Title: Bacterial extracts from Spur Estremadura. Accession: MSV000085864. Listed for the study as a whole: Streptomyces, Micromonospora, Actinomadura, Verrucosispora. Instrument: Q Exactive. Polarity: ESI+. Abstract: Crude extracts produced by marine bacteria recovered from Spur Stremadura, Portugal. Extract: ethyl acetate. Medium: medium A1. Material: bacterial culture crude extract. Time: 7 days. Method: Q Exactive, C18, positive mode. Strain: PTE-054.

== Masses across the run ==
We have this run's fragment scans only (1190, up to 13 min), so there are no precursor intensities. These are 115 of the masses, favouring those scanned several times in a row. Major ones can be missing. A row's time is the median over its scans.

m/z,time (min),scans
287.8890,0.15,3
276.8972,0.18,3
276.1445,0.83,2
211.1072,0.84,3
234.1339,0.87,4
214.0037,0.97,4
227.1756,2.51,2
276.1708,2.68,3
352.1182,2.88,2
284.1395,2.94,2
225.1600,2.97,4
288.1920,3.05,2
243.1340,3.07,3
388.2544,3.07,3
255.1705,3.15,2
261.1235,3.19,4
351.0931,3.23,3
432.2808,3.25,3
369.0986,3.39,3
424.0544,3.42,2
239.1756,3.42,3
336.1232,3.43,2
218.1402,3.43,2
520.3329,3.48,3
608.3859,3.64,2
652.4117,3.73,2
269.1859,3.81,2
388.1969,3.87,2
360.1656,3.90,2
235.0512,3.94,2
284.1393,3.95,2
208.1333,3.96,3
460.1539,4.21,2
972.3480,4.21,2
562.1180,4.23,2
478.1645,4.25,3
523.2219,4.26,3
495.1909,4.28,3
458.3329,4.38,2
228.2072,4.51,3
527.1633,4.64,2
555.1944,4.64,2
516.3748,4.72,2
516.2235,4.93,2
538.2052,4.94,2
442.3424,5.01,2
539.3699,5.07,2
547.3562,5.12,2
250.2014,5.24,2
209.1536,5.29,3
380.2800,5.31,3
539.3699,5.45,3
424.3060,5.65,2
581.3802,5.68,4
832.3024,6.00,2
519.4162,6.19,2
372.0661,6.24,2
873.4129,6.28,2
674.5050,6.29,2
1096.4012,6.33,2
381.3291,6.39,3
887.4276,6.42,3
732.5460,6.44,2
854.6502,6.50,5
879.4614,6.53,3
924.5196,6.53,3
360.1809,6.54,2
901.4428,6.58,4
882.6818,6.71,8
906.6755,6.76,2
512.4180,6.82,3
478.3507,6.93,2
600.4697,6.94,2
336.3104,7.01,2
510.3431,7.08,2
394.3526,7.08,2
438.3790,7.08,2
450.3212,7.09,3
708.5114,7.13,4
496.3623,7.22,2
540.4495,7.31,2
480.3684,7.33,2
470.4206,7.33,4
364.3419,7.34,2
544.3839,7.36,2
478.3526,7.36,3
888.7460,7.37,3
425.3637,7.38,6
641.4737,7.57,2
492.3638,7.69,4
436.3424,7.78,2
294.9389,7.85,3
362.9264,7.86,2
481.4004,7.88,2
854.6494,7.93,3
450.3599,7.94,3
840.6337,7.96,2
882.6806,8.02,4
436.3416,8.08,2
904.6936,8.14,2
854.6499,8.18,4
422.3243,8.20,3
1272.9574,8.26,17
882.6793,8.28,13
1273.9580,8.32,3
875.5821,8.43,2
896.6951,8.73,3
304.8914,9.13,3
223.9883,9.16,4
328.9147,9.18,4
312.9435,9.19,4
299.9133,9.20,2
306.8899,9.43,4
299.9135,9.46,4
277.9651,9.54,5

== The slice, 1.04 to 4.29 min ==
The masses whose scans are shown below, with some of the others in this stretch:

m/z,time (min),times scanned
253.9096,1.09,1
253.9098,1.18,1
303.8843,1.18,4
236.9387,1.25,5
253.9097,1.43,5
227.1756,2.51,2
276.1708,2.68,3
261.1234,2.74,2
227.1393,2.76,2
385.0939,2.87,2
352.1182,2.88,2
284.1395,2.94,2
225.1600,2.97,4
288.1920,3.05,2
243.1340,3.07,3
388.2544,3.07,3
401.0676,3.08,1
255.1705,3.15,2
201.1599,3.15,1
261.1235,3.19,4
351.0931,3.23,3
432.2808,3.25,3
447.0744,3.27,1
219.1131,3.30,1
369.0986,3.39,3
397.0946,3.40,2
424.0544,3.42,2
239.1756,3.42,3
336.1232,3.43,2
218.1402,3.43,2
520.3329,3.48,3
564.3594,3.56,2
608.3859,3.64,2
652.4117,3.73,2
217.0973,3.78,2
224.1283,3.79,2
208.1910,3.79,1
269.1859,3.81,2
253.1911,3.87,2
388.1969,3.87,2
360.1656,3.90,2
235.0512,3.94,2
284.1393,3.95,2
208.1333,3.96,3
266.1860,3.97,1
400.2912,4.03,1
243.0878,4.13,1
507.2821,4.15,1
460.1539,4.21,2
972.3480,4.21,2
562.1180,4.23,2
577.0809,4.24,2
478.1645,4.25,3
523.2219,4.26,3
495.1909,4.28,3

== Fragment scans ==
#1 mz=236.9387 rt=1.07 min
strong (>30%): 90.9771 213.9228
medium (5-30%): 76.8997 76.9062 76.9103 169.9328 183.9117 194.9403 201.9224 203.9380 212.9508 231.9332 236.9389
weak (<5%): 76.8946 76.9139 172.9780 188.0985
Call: Reads as inorganic or metal-containing ion.

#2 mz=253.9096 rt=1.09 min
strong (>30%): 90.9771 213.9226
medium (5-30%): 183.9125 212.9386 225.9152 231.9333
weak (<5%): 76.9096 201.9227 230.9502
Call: Reads as inorganic or metal-containing ion.

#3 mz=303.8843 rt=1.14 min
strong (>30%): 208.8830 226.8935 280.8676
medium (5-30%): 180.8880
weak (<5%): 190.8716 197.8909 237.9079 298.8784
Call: Reads as inorganic or metal-containing ion.

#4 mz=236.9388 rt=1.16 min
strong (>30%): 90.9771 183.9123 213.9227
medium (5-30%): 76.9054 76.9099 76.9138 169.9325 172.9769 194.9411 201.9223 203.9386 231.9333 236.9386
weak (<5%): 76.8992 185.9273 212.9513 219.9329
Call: Reads as inorganic or metal-containing ion.

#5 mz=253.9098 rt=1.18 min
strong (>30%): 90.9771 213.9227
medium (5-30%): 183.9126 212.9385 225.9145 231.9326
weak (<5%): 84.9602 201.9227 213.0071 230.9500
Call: Reads as inorganic or metal-containing ion.

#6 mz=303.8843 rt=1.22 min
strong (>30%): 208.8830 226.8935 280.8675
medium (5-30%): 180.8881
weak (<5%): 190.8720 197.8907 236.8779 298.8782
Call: Reads as inorganic or metal-containing ion.

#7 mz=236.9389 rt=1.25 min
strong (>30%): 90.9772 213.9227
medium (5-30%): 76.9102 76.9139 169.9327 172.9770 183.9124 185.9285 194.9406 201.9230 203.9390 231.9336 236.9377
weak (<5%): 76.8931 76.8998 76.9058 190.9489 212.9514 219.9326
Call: Reads as inorganic or metal-containing ion.

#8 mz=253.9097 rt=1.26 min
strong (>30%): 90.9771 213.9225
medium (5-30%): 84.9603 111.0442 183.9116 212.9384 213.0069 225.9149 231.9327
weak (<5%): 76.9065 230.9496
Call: Reads as inorganic or metal-containing ion.

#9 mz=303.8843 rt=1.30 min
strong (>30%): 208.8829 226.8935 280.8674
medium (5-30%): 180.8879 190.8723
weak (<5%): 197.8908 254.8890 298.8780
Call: Reads as inorganic or metal-containing ion.

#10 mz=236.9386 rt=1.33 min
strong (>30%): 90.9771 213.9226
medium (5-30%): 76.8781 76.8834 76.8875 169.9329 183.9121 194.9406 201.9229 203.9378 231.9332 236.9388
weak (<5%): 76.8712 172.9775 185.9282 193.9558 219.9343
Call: Reads as inorganic or metal-containing ion.

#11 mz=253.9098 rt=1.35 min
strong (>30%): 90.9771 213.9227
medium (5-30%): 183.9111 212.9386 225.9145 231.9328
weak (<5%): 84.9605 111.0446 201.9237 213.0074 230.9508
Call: Reads as inorganic or metal-containing ion.

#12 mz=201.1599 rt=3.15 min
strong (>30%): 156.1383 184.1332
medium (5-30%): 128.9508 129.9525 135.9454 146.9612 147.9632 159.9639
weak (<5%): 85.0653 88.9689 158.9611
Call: Ion C10H21N2O2+, likely [M+H]+ of C10H20N2O2; structure open.
Assigned peaks: 184.1332 C10H18NO2+ (loss of NH3); 156.1383 C9H18NO+ (loss of CH3NO); 85.0653 C5H9O+
Candidates for C10H20N2O2 [M+H]+, with the chance of each: 2-(2,2-dimethylpropanoylamino)-3-methylbutanamide, CC(C)C(NC(=O)C(C)(C)C)C(N)=O: 0.09; 3-methyl-2-(pentanoylamino)butanamide, CCCCC(=O)NC(C(N)=O)C(C)C: 0.04; something else: 0.87

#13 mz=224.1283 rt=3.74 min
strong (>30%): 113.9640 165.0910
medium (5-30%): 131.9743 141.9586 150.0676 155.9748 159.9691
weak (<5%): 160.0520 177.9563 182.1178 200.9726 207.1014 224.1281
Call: Ion formula C12H18NO3+; adduct and structure open.
Assigned peaks: 224.1281 C12H18NO3+ (precursor); 207.1014 C12H15O3+ (loss of NH3); 182.1178 C10H16NO2+ (loss of C2H2O); 165.0910 C10H13O2+ (loss of C2H5NO); 150.0676 C9H10O2+•

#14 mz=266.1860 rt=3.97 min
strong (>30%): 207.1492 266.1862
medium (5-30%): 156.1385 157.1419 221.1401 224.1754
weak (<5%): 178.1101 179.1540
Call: By mass alone: 156.1385 C9H18NO+. Formula candidates: C14H24N3O2+, score 0.33. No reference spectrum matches.

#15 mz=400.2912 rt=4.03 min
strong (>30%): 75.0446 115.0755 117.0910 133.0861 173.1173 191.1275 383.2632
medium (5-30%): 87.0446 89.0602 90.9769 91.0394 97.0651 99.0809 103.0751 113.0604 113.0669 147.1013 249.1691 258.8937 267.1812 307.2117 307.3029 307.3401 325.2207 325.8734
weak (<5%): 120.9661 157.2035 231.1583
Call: Ion C18H42NO8+, likely [M+NH4]+ of C18H38O8; structure open.
Assigned peaks: 383.2632 C18H39O8+ (loss of NH3); 307.2117 C15H31O6+; 267.1812 C12H27O6+; 191.1275 C9H19O4+; 173.1173 C9H17O3+; 147.1013 C7H15O3+; 133.0861 C6H13O3+; 117.0910 C6H13O2+; 115.0755 C6H11O2+; 113.0604 C6H9O2+; 103.0751 C5H11O2+; 99.0809 C6H11O+; 97.0651 C6H9O+; 91.0394 C3H7O3+; 89.0602 C4H9O2+; 87.0446 C4H7O2+; 75.0446 C3H7O2+

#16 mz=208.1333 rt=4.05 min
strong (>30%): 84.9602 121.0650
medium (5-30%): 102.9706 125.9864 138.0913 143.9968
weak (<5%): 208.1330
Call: Ion formula C12H18NO2+; adduct and structure open. Some main peaks are unassigned, so the spectrum may be mixed.

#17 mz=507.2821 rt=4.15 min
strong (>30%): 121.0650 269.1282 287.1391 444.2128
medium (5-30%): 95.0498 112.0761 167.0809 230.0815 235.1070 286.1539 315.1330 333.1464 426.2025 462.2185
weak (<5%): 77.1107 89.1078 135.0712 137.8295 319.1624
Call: By mass alone: 121.0650 C8H9O+, 112.0761 C6H10NO+. No confident formula. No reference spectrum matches.

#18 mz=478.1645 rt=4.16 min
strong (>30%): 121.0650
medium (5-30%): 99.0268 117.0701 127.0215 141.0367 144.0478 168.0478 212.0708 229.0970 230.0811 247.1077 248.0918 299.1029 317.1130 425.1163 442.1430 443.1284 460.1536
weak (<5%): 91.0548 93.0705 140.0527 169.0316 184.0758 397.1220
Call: Best ion formula, uncertain: C22H28N3O7S+.
Assigned peaks: 460.1536 C22H26N3O6S+ (loss of H2O); 443.1284 C22H23N2O6S+ (loss of H2O + NH3); 442.1430 C22H24N3O5S+ (loss of 2 H2O); 425.1163 C22H21N2O5S+ (loss of 2 H2O + NH3); 397.1220 C21H21N2O4S+; 317.1130 C16H17N2O5+; 299.1029 C16H15N2O4+; 248.0918 C13H14NO4+; 247.1077 C13H15N2O3+; 229.0970 C13H13N2O2+; 169.0316 C8H9O2S+; 168.0478 C8H10NOS+; 144.0478 C6H10NOS+; 141.0367 C7H9OS+; 127.0215 C6H7OS+; 121.0650 C8H9O+; 117.0701 C9H9+; 99.0268 C5H7S+

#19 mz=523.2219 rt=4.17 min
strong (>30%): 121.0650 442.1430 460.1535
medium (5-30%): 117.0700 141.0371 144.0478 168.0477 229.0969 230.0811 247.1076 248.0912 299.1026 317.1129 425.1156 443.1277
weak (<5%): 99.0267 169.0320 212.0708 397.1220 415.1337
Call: By mass alone: 121.0650 C8H9O+, 117.0700 C9H9+. Formula candidates: C24H35N4O7S+, score 0.15. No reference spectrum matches.

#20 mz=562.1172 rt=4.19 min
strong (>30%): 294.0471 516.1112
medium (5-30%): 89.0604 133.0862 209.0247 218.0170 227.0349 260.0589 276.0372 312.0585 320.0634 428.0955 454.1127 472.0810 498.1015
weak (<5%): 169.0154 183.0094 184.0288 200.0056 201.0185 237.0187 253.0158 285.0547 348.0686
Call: Precursor loses CH2O2 to 516.1112, CH2O2 + H2O to 498.1015. By mass alone: 133.0862 C6H13O3+. No confident formula. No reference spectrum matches.

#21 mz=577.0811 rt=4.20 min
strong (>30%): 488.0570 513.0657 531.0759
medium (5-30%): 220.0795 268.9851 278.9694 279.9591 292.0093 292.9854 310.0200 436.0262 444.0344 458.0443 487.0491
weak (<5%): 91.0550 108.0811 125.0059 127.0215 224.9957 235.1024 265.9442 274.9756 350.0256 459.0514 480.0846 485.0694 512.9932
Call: Precursor loses CH2O2 to 531.0759, CH2O2 + H2O to 513.0657. No confident formula. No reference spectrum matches.

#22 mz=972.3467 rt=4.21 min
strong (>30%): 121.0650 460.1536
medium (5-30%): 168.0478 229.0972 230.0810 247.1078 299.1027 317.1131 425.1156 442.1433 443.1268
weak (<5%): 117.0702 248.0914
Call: Tentatively Griseoviridin, CC1CC=C2SCC(N=C(O)c3coc(n3)CC(O)CC(O)C=CC=CCN=C2O)C(=O)O1 (C22H27N3O7S, [2M+NH4]+). This ion alone may not settle the call.
Assigned peaks: 248.0914 C13H14NO4+; 247.1078 C13H15N2O3+; 168.0478 C8H10NOS+; 121.0650 C8H9O+

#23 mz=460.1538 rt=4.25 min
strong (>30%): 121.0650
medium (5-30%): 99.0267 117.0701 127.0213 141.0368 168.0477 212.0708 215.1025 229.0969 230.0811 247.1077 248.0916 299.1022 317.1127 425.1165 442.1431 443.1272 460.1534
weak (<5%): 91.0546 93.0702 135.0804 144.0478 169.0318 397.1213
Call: Elutes with scan 22, and the two masses fit one molecule, C22H27N3O7S, as [2M+NH4]+ there and [M+H-H2O]+ here. So this ion is probably C22H26N3O6S+.
Assigned peaks: 460.1534 C22H26N3O6S+ (precursor); 443.1272 C22H23N2O6S+ (loss of NH3); 442.1431 C22H24N3O5S+ (loss of H2O); 425.1165 C22H21N2O5S+ (loss of H2O + NH3); 397.1213 C21H21N2O4S+ (loss of CH5NO2); 317.1127 C16H17N2O5+; 299.1022 C16H15N2O4+; 248.0916 C13H14NO4+; 247.1077 C13H15N2O3+; 229.0969 C13H13N2O2+; 215.1025 C9H15N2O4+; 169.0318 C8H9O2S+; 168.0477 C8H10NOS+; 144.0478 C6H10NOS+; 141.0368 C7H9OS+; 127.0213 C6H7OS+; 121.0650 C8H9O+; 117.0701 C9H9+; 99.0267 C5H7S+

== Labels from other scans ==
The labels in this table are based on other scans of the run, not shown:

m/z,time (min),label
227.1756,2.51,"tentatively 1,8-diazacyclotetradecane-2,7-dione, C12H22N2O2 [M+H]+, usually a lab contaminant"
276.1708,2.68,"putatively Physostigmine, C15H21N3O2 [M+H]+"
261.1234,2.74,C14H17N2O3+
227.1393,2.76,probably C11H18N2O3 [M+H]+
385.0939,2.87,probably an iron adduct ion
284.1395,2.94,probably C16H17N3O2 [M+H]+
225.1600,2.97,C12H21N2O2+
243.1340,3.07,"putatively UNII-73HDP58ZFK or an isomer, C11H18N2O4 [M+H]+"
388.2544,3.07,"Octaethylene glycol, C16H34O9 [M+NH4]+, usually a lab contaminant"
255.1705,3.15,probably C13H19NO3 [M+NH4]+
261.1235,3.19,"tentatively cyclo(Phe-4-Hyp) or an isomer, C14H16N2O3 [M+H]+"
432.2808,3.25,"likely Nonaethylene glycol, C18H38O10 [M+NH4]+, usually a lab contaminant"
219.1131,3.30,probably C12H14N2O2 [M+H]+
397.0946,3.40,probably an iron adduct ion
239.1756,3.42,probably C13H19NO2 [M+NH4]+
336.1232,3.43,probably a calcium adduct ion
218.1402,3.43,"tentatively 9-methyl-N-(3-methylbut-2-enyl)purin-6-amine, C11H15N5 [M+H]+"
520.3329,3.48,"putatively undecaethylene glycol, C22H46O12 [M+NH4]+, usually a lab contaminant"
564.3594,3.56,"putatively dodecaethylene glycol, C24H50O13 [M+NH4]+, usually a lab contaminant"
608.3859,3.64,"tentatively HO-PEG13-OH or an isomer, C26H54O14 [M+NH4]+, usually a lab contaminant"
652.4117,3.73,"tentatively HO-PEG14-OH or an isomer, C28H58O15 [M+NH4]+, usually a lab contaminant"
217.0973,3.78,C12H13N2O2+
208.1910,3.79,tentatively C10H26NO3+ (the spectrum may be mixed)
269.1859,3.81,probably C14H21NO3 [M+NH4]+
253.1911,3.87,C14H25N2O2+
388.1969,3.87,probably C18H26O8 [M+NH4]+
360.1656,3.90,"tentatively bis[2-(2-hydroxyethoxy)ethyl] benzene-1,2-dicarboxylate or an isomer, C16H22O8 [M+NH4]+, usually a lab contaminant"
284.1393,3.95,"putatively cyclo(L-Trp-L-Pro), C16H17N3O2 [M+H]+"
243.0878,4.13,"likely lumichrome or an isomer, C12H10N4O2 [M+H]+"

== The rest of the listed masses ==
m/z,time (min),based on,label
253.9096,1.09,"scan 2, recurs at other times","probably an inorganic or metal-containing ion (perhaps background, or a peak's tail)"
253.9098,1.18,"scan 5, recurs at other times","probably an inorganic or metal-containing ion (perhaps background, or a peak's tail)"
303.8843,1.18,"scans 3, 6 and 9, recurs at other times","probably an inorganic or metal-containing ion (perhaps background, or a peak's tail)"
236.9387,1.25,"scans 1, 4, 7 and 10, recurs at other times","probably an inorganic or metal-containing ion (perhaps background, or a peak's tail)"
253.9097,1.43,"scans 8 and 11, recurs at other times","probably an inorganic or metal-containing ion (perhaps background, or a peak's tail)"
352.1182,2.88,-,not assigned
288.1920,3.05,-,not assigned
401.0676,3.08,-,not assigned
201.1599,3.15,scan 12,probably C10H20N2O2 [M+H]+
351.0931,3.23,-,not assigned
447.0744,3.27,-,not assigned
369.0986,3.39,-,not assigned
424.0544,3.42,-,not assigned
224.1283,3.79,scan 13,C12H18NO3+
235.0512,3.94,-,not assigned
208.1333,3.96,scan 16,probably C12H18NO2+ (the spectrum may be mixed)
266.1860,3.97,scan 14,not assigned
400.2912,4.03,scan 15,probably C18H38O8 [M+NH4]+
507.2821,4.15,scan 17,not assigned
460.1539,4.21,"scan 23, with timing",probably [M+H-H2O]+ of the molecule that gives 972.3480 (tentatively Griseoviridin)
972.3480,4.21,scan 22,"tentatively Griseoviridin, C22H27N3O7S [2M+NH4]+"
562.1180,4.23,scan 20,not assigned
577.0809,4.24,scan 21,not assigned
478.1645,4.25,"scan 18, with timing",probably [M+H]+ of the molecule that gives 972.3480 (tentatively Griseoviridin)
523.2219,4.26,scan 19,not assigned
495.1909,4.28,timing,probably [M+NH4]+ of the molecule that gives 972.3480 (tentatively Griseoviridin)

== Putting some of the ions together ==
- At 4.21 min, 4 masses probably come from one molecule, tentatively Griseoviridin (C22H27N3O7S): 972.3480 [2M+NH4]+, 478.1645 [M+H]+, 495.1909 [M+NH4]+ and 460.1539 [M+H-H2O]+.